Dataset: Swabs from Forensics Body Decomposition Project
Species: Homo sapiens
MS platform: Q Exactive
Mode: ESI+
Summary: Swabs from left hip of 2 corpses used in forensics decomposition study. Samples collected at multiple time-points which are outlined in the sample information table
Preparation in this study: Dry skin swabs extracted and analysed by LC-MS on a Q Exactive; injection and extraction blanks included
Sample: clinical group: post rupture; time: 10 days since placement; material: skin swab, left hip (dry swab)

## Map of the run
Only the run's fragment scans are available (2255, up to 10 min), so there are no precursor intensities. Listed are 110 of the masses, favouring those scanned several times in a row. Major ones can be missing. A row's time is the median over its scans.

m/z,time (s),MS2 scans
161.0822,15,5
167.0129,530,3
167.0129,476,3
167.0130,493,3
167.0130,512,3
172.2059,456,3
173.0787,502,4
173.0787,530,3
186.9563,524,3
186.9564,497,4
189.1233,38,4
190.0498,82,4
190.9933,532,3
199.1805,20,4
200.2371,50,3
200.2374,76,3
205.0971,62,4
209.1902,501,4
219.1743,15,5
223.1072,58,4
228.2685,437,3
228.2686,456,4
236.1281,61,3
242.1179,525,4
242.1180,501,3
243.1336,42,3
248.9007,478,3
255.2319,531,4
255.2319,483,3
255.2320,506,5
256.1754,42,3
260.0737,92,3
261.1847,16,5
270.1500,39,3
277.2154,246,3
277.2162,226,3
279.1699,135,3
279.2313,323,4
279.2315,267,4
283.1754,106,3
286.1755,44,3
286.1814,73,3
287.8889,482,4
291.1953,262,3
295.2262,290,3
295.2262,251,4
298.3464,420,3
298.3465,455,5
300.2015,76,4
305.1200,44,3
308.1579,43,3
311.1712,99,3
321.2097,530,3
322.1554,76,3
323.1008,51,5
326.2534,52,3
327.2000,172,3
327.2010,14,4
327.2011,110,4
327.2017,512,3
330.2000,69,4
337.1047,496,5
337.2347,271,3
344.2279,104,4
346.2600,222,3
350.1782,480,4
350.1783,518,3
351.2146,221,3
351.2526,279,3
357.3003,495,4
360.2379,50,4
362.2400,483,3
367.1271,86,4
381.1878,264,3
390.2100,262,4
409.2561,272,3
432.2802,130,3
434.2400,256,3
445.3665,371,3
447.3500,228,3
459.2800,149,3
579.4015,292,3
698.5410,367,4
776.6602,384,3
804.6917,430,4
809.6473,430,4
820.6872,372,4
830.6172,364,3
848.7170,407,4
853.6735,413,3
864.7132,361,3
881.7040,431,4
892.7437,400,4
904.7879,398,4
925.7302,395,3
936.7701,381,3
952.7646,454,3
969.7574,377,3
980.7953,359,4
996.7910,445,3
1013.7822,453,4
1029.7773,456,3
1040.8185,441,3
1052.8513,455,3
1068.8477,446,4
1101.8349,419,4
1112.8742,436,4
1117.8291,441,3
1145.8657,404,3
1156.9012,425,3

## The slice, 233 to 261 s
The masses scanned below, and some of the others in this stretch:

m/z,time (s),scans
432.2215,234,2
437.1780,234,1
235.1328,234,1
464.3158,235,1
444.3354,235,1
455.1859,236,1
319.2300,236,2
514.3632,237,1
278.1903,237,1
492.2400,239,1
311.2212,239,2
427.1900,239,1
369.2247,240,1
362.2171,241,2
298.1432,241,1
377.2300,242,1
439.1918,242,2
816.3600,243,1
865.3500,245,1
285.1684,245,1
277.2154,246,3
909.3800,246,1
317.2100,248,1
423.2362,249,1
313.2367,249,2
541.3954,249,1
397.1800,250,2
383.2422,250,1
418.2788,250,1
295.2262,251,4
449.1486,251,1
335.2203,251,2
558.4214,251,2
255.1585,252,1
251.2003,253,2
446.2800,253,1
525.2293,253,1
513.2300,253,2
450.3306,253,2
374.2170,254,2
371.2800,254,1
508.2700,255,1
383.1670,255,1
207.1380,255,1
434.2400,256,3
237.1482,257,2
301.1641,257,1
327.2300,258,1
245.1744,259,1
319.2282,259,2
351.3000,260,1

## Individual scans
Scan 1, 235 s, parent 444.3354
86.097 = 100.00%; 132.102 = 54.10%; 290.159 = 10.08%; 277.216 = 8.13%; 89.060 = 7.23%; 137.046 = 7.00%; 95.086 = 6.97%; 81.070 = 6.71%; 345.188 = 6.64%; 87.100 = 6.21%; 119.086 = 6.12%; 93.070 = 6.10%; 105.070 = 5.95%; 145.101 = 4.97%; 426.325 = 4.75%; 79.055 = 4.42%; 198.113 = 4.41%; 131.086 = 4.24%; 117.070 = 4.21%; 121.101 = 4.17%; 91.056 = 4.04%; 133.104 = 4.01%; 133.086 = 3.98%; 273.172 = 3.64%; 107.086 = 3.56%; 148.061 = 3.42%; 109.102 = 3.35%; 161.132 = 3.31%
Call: Fragments with one fitting formula: 119.086 C9H11+, 105.070 C8H9+, 95.086 C7H11+, 93.070 C7H9+, 89.060 C4H9O2+, 86.097 C5H12N+, 81.070 C6H9+. Possible markers: 86.097 (leucine or isoleucine immonium). Formula: undetermined. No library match.

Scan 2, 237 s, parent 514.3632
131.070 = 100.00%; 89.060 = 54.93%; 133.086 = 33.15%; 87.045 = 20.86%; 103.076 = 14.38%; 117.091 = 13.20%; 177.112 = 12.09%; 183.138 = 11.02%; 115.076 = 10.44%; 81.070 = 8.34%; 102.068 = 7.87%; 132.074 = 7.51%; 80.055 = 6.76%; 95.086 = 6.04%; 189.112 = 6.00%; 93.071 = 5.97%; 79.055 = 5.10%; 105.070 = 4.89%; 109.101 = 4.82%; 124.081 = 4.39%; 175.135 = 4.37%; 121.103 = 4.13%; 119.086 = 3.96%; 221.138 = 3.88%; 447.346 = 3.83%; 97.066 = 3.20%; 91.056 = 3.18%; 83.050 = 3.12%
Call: Fragments with one fitting formula: 103.076 C5H11O2+, 95.086 C7H11+, 93.071 C7H9+, 89.060 C4H9O2+, 87.045 C4H7O2+, 81.070 C6H9+, 79.055 C6H7+. Possible markers: 89.060 (polyethylene glycol unit). Formula: undetermined. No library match.

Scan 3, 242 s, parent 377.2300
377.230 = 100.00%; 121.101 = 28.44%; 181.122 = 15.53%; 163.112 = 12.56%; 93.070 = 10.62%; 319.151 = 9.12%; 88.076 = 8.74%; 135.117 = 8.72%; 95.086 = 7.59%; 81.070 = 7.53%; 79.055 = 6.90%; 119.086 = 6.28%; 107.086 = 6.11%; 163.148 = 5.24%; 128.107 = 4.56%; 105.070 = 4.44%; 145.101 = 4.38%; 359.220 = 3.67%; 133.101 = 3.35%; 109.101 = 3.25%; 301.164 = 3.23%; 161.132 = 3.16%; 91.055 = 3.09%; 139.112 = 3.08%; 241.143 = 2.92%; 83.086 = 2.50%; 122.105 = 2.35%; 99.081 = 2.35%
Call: Mass differences fit H2O to 359.220. Ranked ion formulas (unconfirmed): C17H33N2O7+, score 0.54. If right, neutral C17H32N2O7, [M+H]+. If C17H33N2O7+: assigned product ions: 359.220 C17H31N2O6+, 319.151 C13H23N2O7+, 301.164 C15H25O6+, 241.143 C13H21O4+, 181.122 C11H17O2+, 163.148 C12H19+, 163.112 C11H15O+, 161.132 C12H17+, 145.101 C11H13+, 139.112 C9H15O+, 135.117 C10H15+, 128.107 C7H14NO+, 121.101 C9H13+, 119.086 C9H11+, 109.101 C8H13+, 107.086 C8H11+, 105.070 C8H9+, 99.081 C6H11O+, 95.086 C7H11+, 93.070 C7H9+, 91.055 C7H7+, 88.076 C4H10NO+, 83.086 C6H11+, 81.070 C6H9+, 79.055 C6H7+. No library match.

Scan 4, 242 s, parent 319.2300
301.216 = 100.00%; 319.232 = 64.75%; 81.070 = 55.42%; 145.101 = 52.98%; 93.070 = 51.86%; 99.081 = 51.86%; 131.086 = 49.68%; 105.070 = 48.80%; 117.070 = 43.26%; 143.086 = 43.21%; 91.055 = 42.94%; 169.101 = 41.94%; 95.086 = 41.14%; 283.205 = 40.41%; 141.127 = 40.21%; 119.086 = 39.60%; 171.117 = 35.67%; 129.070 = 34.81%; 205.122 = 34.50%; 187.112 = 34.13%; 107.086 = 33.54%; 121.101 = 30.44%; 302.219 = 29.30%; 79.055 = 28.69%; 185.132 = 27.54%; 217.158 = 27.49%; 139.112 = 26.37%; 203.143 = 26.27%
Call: Fragments with one fitting formula: 119.086 C9H11+, 117.070 C9H9+, 107.086 C8H11+, 105.070 C8H9+, 99.081 C6H11O+, 95.086 C7H11+, 93.070 C7H9+, 91.055 C7H7+, 81.070 C6H9+, 79.055 C6H7+. Possible markers: 91.055 (benzyl or tropylium). Formula: undetermined. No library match.

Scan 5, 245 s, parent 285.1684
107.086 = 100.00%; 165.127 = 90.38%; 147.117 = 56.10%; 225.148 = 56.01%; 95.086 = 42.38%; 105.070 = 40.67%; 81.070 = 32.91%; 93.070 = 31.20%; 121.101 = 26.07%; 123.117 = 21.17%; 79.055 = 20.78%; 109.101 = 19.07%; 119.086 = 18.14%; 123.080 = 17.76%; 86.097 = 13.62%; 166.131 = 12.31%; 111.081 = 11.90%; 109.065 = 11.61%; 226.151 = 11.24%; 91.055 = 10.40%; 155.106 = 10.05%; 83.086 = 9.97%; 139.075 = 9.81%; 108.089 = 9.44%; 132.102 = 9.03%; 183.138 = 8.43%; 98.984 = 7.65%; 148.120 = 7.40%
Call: Mass differences fit C2H4O2 to 225.148, C6H10O5 to 123.117. Fragments with one fitting formula: 147.117 C11H15+, 123.117 C9H15+, 121.101 C9H13+, 119.086 C9H11+, 109.101 C8H13+, 107.086 C8H11+, 105.070 C8H9+, 95.086 C7H11+, 93.070 C7H9+, 91.055 C7H7+, 86.097 C5H12N+, 83.086 C6H11+, 81.070 C6H9+, 79.055 C6H7+. Formula: undetermined. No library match.

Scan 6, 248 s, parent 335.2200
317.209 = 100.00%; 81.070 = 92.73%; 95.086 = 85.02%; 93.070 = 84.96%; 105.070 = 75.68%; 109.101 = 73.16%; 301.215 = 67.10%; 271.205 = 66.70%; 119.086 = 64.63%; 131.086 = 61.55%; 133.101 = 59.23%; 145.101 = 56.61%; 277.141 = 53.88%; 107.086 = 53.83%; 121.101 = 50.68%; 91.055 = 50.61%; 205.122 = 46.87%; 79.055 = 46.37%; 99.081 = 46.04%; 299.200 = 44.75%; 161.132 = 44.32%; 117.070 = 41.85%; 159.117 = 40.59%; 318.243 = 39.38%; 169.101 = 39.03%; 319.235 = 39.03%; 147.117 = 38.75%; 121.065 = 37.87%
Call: Mass differences fit H2O to 317.209, 2 H2O to 299.200, CH2O2 + H2O to 271.205. Fragments with one fitting formula: 161.132 C12H17+, 159.117 C12H15+, 147.117 C11H15+, 145.101 C11H13+, 131.086 C10H11+, 121.101 C9H13+, 119.086 C9H11+, 117.070 C9H9+, 109.101 C8H13+, 107.086 C8H11+, 105.070 C8H9+, 99.081 C6H11O+, 95.086 C7H11+, 93.070 C7H9+, 91.055 C7H7+, 81.070 C6H9+, 79.055 C6H7+. Possible markers: 91.055 (benzyl or tropylium). Ranked ion formulas (unconfirmed): C18H32NaO4+, score 0.11. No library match.

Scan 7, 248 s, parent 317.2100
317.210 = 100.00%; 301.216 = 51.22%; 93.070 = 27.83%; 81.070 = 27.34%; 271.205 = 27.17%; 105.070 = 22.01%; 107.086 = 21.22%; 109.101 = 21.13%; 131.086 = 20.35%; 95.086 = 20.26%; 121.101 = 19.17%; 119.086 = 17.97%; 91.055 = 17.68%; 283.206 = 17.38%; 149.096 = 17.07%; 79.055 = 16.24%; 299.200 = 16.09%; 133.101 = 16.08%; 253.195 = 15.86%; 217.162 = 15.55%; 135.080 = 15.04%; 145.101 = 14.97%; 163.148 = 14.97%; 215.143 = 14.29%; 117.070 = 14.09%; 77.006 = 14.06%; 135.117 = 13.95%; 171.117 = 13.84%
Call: Ion formula C18H30NaO3+; adduct and structure open. Another ion of the same compound would help confirm this. Confidence 0.92.
Peaks:
317.210: C18H30NaO3+ (precursor)
299.200: C18H28NaO2+ (loss of H2O)
271.205: C17H28NaO+ (loss of CH2O2)
215.143: C15H19O+
171.117: C13H15+
163.148: C12H19+
149.096: C10H13O+
145.101: C11H13+
135.117: C10H15+
135.080: C9H11O+
131.086: C10H11+
121.101: C9H13+
119.086: C9H11+
117.070: C9H9+
109.101: C8H13+
107.086: C8H11+
105.070: C8H9+
95.086: C7H11+
93.070: C7H9+
91.055: C7H7+
81.070: C6H9+
79.055: C6H7+

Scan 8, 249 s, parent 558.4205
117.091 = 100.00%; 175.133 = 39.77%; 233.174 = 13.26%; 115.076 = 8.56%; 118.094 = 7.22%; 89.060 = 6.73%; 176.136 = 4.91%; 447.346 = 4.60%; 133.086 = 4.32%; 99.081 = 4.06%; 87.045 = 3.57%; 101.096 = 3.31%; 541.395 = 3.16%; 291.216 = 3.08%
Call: [M+NH4]+ of C27H56O10; best candidate, uncertain: PPG (9), CC(O)COC(C)COC(C)COC(C)COC(C)COC(C)COC(C)COC(C)COC(C)CO. Confidence 0.66.
Ranked candidates for C27H56O10 [M+NH4]+:
PPG (9), CC(O)COC(C)COC(C)COC(C)COC(C)COC(C)COC(C)COC(C)COC(C)CO, p=0.66
none of these, p=0.34
Peaks:
233.174: C12H25O4+
175.133: C9H19O3+
117.091: C6H13O2+
115.076: C6H11O2+
99.081: C6H11O+
89.060: C4H9O2+

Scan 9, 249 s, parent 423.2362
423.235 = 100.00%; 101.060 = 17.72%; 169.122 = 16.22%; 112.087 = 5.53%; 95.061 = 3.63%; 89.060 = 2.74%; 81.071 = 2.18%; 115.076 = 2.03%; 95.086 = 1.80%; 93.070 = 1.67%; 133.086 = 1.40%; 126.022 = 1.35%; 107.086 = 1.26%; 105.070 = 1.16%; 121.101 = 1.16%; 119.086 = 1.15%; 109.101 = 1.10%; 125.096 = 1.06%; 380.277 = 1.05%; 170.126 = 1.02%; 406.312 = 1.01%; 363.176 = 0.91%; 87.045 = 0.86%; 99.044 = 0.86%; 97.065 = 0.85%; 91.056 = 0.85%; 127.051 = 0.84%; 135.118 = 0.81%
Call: Tentative composition C21H36NaO7+. Another ion of the same compound would help confirm this. Confidence 0.69.
Peaks:
423.235: C21H36NaO7+ (precursor)
363.176: C18H28NaO6+ (loss of C3H8O)
169.122: C10H17O2+
125.096: C8H13O+
121.101: C9H13+
119.086: C9H11+
115.076: C6H11O2+
109.101: C8H13+
107.086: C8H11+
105.070: C8H9+
101.060: C5H9O2+
99.044: C5H7O2+
95.086: C7H11+
93.070: C7H9+
89.060: C4H9O2+
87.045: C4H7O2+
81.071: C6H9+

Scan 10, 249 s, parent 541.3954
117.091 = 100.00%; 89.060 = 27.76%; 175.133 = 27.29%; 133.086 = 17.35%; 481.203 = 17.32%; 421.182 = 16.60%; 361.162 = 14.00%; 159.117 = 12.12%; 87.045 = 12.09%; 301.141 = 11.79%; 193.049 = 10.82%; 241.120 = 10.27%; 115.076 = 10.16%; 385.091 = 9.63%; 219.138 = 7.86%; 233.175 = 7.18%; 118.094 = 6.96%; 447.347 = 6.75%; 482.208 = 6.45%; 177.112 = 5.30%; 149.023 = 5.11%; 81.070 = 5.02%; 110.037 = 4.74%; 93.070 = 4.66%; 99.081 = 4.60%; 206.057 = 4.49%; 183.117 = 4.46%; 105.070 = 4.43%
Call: Comes out with scan 8, and the two masses fit one molecule, C27H56O10, as [M+NH4]+ there and [M+H]+ here. Likely PPG (9), CC(O)COC(C)COC(C)COC(C)COC(C)COC(C)COC(C)COC(C)COC(C)CO (C27H56O10, [M+H]+). Confidence 0.85.
Ranked candidates for C27H56O10 [M+H]+:
PPG (9), CC(O)COC(C)COC(C)COC(C)COC(C)COC(C)COC(C)COC(C)COC(C)CO, p=0.85
none of these, p=0.15
Peaks:
233.175: C12H25O4+
219.138: C14H19O2+
193.049: C10H9O4+
183.117: C14H15+
177.112: C8H17O4+
175.133: C9H19O3+
159.117: C12H15+
149.023: C8H5O3+
117.091: C6H13O2+
115.076: C6H11O2+
105.070: C8H9+
99.081: C6H11O+
93.070: C7H9+
89.060: C4H9O2+
87.045: C4H7O2+
81.070: C6H9+

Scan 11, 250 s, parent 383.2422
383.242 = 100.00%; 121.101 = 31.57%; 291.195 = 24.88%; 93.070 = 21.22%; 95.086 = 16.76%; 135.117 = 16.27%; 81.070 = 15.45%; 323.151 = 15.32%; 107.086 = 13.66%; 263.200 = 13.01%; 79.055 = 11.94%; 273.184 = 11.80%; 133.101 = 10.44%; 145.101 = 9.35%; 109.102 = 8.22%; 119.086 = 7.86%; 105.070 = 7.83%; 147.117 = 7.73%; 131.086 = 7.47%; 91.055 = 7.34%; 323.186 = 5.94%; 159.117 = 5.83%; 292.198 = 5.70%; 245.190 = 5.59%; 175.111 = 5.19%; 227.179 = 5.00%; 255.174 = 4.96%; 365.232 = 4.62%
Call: Tentatively the lipid MG 18:3;O3 (C21H36O7, [M+H-H2O]+). Confidence 0.51.
Peaks:
383.242: C21H35O6+ (precursor)
365.232: C21H33O5+ (loss of H2O)
323.186: C18H27O5+ (loss of C3H8O)
291.195: C18H27O3+ (loss of C3H8O3)
273.184: C18H25O2+
263.200: C17H27O2+
255.174: C18H23O+
245.190: C17H25O+
175.111: C12H15O+
159.117: C12H15+
147.117: C11H15+
145.101: C11H13+
135.117: C10H15+
131.086: C10H11+
121.101: C9H13+
119.086: C9H11+
109.102: C8H13+
107.086: C8H11+
105.070: C8H9+
95.086: C7H11+
93.070: C7H9+
91.055: C7H7+
81.070: C6H9+
79.055: C6H7+

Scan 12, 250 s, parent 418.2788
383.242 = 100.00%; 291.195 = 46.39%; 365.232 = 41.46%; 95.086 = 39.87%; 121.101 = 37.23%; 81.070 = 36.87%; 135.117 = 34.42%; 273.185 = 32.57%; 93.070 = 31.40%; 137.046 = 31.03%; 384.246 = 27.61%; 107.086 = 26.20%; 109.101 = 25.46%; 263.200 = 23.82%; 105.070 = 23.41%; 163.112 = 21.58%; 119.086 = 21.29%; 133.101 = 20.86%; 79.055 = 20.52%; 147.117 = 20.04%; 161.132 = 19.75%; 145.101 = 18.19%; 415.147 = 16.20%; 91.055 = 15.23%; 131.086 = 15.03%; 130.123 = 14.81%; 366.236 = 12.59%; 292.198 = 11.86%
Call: Appears at about the same time as scan 11, and together they fit one molecule, C21H36O7, as [M+H-H2O]+ there and [M+NH4]+ here. Tentatively the lipid MG 18:3;O3 (C21H36O7, [M+NH4]+). Confidence 0.55.
Peaks:
383.242: C21H35O6+ (loss of H2O + NH3)
365.232: C21H33O5+ (loss of 2 H2O + NH3)
291.195: C18H27O3+
273.185: C18H25O2+
163.112: C11H15O+
161.132: C12H17+
147.117: C11H15+
145.101: C11H13+
135.117: C10H15+
131.086: C10H11+
121.101: C9H13+
119.086: C9H11+
109.101: C8H13+
107.086: C8H11+
105.070: C8H9+
95.086: C7H11+
93.070: C7H9+
91.055: C7H7+
81.070: C6H9+
79.055: C6H7+

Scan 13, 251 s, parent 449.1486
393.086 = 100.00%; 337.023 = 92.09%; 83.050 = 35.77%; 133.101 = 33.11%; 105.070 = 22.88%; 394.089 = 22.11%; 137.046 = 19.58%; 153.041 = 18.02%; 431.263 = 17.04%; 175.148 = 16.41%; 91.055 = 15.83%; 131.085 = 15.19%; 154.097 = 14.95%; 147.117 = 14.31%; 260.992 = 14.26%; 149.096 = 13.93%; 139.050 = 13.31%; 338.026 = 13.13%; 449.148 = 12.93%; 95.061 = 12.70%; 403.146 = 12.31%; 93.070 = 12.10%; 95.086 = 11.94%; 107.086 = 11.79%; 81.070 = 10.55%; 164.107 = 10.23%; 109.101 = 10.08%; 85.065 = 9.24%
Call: Tentative composition C19H31O8P2+. A better scan would help confirm this. Confidence 0.62.
Ranked candidates for C19H30O8P2 [M+H]+:
CC(C)(C)c1ccc(OP2(=O)OCC3(COP(=O)(O)OC3)CO2)c(C(C)(C)C)c1, p=0.28
none of these, p=0.72
Peaks:
449.148: C19H31O8P2+ (precursor)
403.146: C18H29O6P2+ (loss of CH2O2)
393.086: C15H23O8P2+ (loss of C4H8)
337.023: C11H15O8P2+
260.992: C5H11O8P2+
175.148: C13H19+
149.096: C10H13O+
147.117: C11H15+
131.085: C10H11+
109.101: C8H13+
107.086: C8H11+
105.070: C8H9+
95.086: C7H11+
93.070: C7H9+
91.055: C7H7+
85.065: C5H9O+
83.050: C5H7O+
81.070: C6H9+

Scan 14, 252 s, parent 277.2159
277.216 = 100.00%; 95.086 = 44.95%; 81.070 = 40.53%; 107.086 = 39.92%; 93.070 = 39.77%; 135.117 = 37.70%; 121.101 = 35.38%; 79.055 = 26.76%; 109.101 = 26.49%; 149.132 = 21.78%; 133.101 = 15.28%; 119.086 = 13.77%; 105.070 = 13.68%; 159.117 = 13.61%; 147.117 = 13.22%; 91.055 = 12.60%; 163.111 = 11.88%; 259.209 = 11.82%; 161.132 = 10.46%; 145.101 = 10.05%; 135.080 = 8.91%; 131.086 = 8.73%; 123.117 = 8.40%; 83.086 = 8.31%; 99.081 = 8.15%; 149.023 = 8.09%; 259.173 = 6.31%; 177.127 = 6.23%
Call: Ion formula C18H29O2+; adduct and structure open. Confidence 1.00.
Peaks:
277.216: C18H29O2+ (precursor)
177.127: C12H17O+
163.111: C11H15O+
161.132: C12H17+
159.117: C12H15+
149.132: C11H17+
147.117: C11H15+
145.101: C11H13+
135.117: C10H15+
135.080: C9H11O+
131.086: C10H11+
123.117: C9H15+
121.101: C9H13+
119.086: C9H11+
109.101: C8H13+
107.086: C8H11+
105.070: C8H9+
99.081: C6H11O+
95.086: C7H11+
93.070: C7H9+
91.055: C7H7+
83.086: C6H11+
81.070: C6H9+
79.055: C6H7+

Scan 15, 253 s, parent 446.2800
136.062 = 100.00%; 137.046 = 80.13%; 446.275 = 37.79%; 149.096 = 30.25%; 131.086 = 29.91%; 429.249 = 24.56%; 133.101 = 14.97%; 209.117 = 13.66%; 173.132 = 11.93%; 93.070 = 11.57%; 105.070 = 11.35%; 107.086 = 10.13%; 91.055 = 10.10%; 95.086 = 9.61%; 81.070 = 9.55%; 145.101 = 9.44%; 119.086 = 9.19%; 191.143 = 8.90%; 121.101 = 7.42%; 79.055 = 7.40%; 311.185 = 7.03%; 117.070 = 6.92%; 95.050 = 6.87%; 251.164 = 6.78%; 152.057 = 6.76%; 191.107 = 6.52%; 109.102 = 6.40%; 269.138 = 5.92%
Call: Fragments with one fitting formula: 173.132 C13H17+, 145.101 C11H13+, 131.086 C10H11+, 121.101 C9H13+, 119.086 C9H11+, 117.070 C9H9+, 109.102 C8H13+, 107.086 C8H11+, 105.070 C8H9+, 95.086 C7H11+, 95.050 C6H7O+, 93.070 C7H9+, 91.055 C7H7+, 81.070 C6H9+, 79.055 C6H7+. Formula: undetermined. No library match.

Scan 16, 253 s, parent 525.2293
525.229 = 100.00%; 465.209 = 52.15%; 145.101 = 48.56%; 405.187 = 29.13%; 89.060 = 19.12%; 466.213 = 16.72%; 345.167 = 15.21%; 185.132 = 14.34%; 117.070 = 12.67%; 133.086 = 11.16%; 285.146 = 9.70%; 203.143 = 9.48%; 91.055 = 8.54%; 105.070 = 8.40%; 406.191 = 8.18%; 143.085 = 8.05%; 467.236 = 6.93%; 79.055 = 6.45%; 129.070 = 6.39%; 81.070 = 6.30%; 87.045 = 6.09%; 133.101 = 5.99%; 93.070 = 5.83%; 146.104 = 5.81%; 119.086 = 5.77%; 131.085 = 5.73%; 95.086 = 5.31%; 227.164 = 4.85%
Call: Ion C24H38NaO11+, likely [M+Na]+ of C24H38O11; structure open. Confidence 0.77.
Peaks:
525.229: C24H38NaO11+ (precursor)
465.209: C22H34NaO9+ (loss of C2H4O2)
405.187: C20H30NaO7+
345.167: C18H26NaO5+
285.146: C16H22NaO3+
203.143: C14H19O+
185.132: C14H17+
145.101: C11H13+
143.085: C11H11+
131.085: C10H11+
129.070: C10H9+
119.086: C9H11+
117.070: C9H9+
105.070: C8H9+
95.086: C7H11+
93.070: C7H9+
91.055: C7H7+
89.060: C4H9O2+
87.045: C4H7O2+
81.070: C6H9+
79.055: C6H7+

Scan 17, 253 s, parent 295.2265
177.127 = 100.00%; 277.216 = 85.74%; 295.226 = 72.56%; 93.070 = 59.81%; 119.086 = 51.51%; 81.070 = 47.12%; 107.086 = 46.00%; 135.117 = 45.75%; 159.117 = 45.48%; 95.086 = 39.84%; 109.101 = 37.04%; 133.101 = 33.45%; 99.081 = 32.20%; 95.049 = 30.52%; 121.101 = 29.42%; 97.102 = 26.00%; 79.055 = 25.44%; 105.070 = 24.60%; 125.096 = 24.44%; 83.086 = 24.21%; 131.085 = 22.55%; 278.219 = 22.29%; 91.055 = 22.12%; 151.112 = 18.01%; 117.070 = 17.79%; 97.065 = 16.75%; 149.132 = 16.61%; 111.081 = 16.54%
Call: Ion formula C18H31O3+; adduct and structure open. Confidence 1.00.
Peaks:
295.226: C18H31O3+ (precursor)
277.216: C18H29O2+ (loss of H2O)
177.127: C12H17O+
159.117: C12H15+
151.112: C10H15O+
149.132: C11H17+
135.117: C10H15+
131.085: C10H11+
125.096: C8H13O+
121.101: C9H13+
119.086: C9H11+
117.070: C9H9+
111.081: C7H11O+
109.101: C8H13+
107.086: C8H11+
105.070: C8H9+
99.081: C6H11O+
97.102: C7H13+
97.065: C6H9O+
95.086: C7H11+
95.049: C6H7O+
93.070: C7H9+
91.055: C7H7+
83.086: C6H11+
81.070: C6H9+
79.055: C6H7+

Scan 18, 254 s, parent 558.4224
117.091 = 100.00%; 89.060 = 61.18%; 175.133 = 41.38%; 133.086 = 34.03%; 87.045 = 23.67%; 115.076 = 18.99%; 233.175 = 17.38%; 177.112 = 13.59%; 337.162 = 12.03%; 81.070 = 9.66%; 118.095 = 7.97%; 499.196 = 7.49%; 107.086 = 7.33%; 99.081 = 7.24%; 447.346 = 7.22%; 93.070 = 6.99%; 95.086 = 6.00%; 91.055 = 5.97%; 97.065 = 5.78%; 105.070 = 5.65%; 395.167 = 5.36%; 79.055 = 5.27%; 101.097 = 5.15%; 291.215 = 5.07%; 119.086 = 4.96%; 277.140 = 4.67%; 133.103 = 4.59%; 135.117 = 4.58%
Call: Elutes with scan 10, and together they fit one molecule, C27H56O10, as [M+H]+ there and [M+NH4]+ here. So this ion is probably C27H60NO10+.
Peaks:
233.175: C12H25O4+
177.112: C8H17O4+
175.133: C9H19O3+
135.117: C10H15+
119.086: C9H11+
117.091: C6H13O2+
115.076: C6H11O2+
107.086: C8H11+
105.070: C8H9+
101.097: C6H13O+
99.081: C6H11O+
97.065: C6H9O+
95.086: C7H11+
93.070: C7H9+
91.055: C7H7+
89.060: C4H9O2+
87.045: C4H7O2+
81.070: C6H9+
79.055: C6H7+

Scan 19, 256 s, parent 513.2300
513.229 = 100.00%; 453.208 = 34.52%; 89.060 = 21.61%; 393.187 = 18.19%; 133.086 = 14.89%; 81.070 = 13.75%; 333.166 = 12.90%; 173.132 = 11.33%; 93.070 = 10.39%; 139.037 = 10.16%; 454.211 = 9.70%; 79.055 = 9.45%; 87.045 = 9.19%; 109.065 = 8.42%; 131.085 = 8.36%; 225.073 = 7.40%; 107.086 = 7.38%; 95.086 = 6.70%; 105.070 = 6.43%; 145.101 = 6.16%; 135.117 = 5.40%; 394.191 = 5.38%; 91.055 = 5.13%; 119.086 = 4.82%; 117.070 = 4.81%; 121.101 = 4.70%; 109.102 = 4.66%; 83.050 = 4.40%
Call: Ion C23H38NaO11+, likely [M+Na]+ of C23H38O11; structure open. Confidence 0.81.
Peaks:
513.229: C23H38NaO11+ (precursor)
453.208: C21H34NaO9+ (loss of C2H4O2)
393.187: C19H30NaO7+
333.166: C17H26NaO5+
225.073: C9H14NaO5+
173.132: C13H17+
145.101: C11H13+
139.037: C5H8NaO3+
135.117: C10H15+
131.085: C10H11+
121.101: C9H13+
119.086: C9H11+
117.070: C9H9+
109.102: C8H13+
109.065: C7H9O+
107.086: C8H11+
105.070: C8H9+
95.086: C7H11+
93.070: C7H9+
91.055: C7H7+
89.060: C4H9O2+
87.045: C4H7O2+
83.050: C5H7O+
81.070: C6H9+
79.055: C6H7+

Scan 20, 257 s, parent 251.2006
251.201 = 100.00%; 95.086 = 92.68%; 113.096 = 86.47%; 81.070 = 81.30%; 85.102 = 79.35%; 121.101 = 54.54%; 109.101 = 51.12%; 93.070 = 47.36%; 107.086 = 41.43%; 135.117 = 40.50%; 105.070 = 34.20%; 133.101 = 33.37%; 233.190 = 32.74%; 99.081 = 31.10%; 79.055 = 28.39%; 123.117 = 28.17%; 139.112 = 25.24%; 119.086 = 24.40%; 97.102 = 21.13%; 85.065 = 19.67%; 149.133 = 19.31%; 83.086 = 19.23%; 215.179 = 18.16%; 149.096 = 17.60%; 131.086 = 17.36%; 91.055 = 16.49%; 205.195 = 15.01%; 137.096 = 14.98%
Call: Ion formula C16H27O2+; adduct and structure open. Confidence 1.00.
Peaks:
251.201: C16H27O2+ (precursor)
233.190: C16H25O+ (loss of H2O)
215.179: C16H23+ (loss of 2 H2O)
205.195: C15H25+ (loss of CH2O2)
149.133: C11H17+
149.096: C10H13O+
139.112: C9H15O+
137.096: C9H13O+
135.117: C10H15+
131.086: C10H11+
123.117: C9H15+
121.101: C9H13+
119.086: C9H11+
113.096: C7H13O+
109.101: C8H13+
107.086: C8H11+
105.070: C8H9+
99.081: C6H11O+
97.102: C7H13+
95.086: C7H11+
93.070: C7H9+
91.055: C7H7+
85.102: C6H13+
85.065: C5H9O+
83.086: C6H11+
81.070: C6H9+
79.055: C6H7+

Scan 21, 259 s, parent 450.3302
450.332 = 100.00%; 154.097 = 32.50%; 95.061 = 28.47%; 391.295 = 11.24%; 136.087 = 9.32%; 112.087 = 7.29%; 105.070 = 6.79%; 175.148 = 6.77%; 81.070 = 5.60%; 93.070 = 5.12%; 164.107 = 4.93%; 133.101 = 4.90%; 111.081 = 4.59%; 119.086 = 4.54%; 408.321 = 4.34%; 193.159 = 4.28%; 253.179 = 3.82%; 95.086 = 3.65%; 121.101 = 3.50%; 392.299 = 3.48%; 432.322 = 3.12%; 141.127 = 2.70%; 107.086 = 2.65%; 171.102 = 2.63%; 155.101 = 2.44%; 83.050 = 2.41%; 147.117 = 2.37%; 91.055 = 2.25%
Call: Tentative composition C25H44N3O4+. Confidence 0.59.
Peaks:
450.332: C25H44N3O4+ (precursor)
432.322: C25H42N3O3+ (loss of H2O)
408.321: C23H42N3O3+ (loss of C2H2O)
391.295: C23H39N2O3+ (loss of C2H5NO)
253.179: C15H25O3+
193.159: C13H21O+
175.148: C13H19+
171.102: C9H15O3+
164.107: C10H14NO+
154.097: C7H12N3O+
147.117: C11H15+
141.127: C9H17O+
136.087: C7H10N3+
121.101: C9H13+
119.086: C9H11+
112.087: C5H10N3+
111.081: C7H11O+
107.086: C8H11+
105.070: C8H9+
95.086: C7H11+
95.061: C5H7N2+
93.070: C7H9+
91.055: C7H7+
83.050: C5H7O+
81.070: C6H9+

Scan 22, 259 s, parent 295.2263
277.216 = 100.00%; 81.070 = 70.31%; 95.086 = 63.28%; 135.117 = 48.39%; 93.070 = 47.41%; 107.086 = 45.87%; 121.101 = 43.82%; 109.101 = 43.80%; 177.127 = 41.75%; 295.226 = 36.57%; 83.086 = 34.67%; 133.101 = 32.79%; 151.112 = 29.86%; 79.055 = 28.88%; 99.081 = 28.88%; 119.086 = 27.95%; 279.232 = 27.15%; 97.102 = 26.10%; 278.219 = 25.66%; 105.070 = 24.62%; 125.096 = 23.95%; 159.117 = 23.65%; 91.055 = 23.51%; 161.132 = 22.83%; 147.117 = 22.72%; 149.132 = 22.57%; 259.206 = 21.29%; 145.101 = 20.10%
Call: Ion formula C18H31O3+; adduct and structure open. Confidence 1.00.
Peaks:
295.226: C18H31O3+ (precursor)
277.216: C18H29O2+ (loss of H2O)
259.206: C18H27O+ (loss of 2 H2O)
177.127: C12H17O+
161.132: C12H17+
159.117: C12H15+
151.112: C10H15O+
149.132: C11H17+
147.117: C11H15+
145.101: C11H13+
135.117: C10H15+
125.096: C8H13O+
121.101: C9H13+
119.086: C9H11+
109.101: C8H13+
107.086: C8H11+
105.070: C8H9+
99.081: C6H11O+
97.102: C7H13+
95.086: C7H11+
93.070: C7H9+
91.055: C7H7+
83.086: C6H11+
81.070: C6H9+
79.055: C6H7+

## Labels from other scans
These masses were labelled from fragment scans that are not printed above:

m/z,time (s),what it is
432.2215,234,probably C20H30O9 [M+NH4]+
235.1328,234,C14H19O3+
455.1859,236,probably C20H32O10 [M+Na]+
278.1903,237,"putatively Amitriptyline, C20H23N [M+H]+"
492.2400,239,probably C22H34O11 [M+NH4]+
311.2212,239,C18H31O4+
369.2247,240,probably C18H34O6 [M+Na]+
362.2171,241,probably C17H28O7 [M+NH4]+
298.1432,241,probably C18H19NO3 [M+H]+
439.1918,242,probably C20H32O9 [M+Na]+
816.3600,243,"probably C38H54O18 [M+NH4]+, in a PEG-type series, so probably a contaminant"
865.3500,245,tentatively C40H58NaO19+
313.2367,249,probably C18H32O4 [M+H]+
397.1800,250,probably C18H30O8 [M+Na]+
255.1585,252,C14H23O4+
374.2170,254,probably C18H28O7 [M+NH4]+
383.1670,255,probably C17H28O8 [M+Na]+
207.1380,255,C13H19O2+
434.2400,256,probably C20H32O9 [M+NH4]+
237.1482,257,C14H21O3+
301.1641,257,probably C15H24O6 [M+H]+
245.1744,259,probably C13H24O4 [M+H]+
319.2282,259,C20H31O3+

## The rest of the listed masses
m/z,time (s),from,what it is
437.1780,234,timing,probably [M+Na]+ of the molecule that gives 432.2215 (C20H30O9)
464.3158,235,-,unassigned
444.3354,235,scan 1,unassigned
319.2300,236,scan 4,unassigned
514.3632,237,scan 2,unassigned
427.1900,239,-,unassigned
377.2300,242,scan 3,unassigned
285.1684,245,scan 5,unassigned
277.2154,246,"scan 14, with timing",probably [M+H-2H2O]+ of the molecule that gives 313.2367 (C18H32O4)
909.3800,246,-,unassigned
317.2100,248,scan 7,probably C18H30NaO3+
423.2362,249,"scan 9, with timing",probably [M+Na]+ of the molecule that gives 418.2788 (tentatively MG 18:3;O3)
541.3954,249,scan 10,"likely PPG (9), C27H56O10 [M+H]+, usually a lab contaminant"
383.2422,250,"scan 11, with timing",probably [M+H-H2O]+ of the molecule that gives 418.2788 (tentatively MG 18:3;O3)
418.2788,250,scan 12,"tentatively MG 18:3;O3, C21H36O7 [M+NH4]+"
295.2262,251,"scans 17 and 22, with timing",probably [M+H-H2O]+ of the molecule that gives 313.2367 (C18H32O4)
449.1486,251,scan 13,tentatively C19H31O8P2+
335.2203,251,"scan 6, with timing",probably [M+Na]+ of the molecule that gives 313.2367 (C18H32O4)
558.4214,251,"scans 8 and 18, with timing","probably [M+NH4]+ of the molecule that gives 541.3954 (likely PPG (9)), usually a lab contaminant"
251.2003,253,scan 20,C16H27O2+
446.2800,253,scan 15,unassigned
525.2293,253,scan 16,probably C24H38O11 [M+Na]+
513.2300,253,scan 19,probably C23H38O11 [M+Na]+
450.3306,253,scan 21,tentatively C25H44N3O4+
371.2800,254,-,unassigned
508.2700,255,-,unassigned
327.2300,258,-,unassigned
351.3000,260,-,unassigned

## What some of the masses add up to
- At 234 s, 2 masses probably come from one molecule, C20H30O9: 432.2215 [M+NH4]+ and 437.1780 [M+Na]+.
- At 249 s, 4 masses probably come from one molecule, C18H32O4: 313.2367 [M+H]+, 335.2203 [M+Na]+, 295.2262 [M+H-H2O]+ and 277.2154 [M+H-2H2O]+.
- At 249 s, 2 masses probably come from one molecule, likely PPG (9) (C27H56O10), usually a lab contaminant: 541.3954 [M+H]+ and 558.4214 [M+NH4]+.
- At 250 s, 3 masses probably come from one molecule, tentatively MG 18:3;O3 (C21H36O7): 418.2788 [M+NH4]+, 423.2362 [M+Na]+ and 383.2422 [M+H-H2O]+.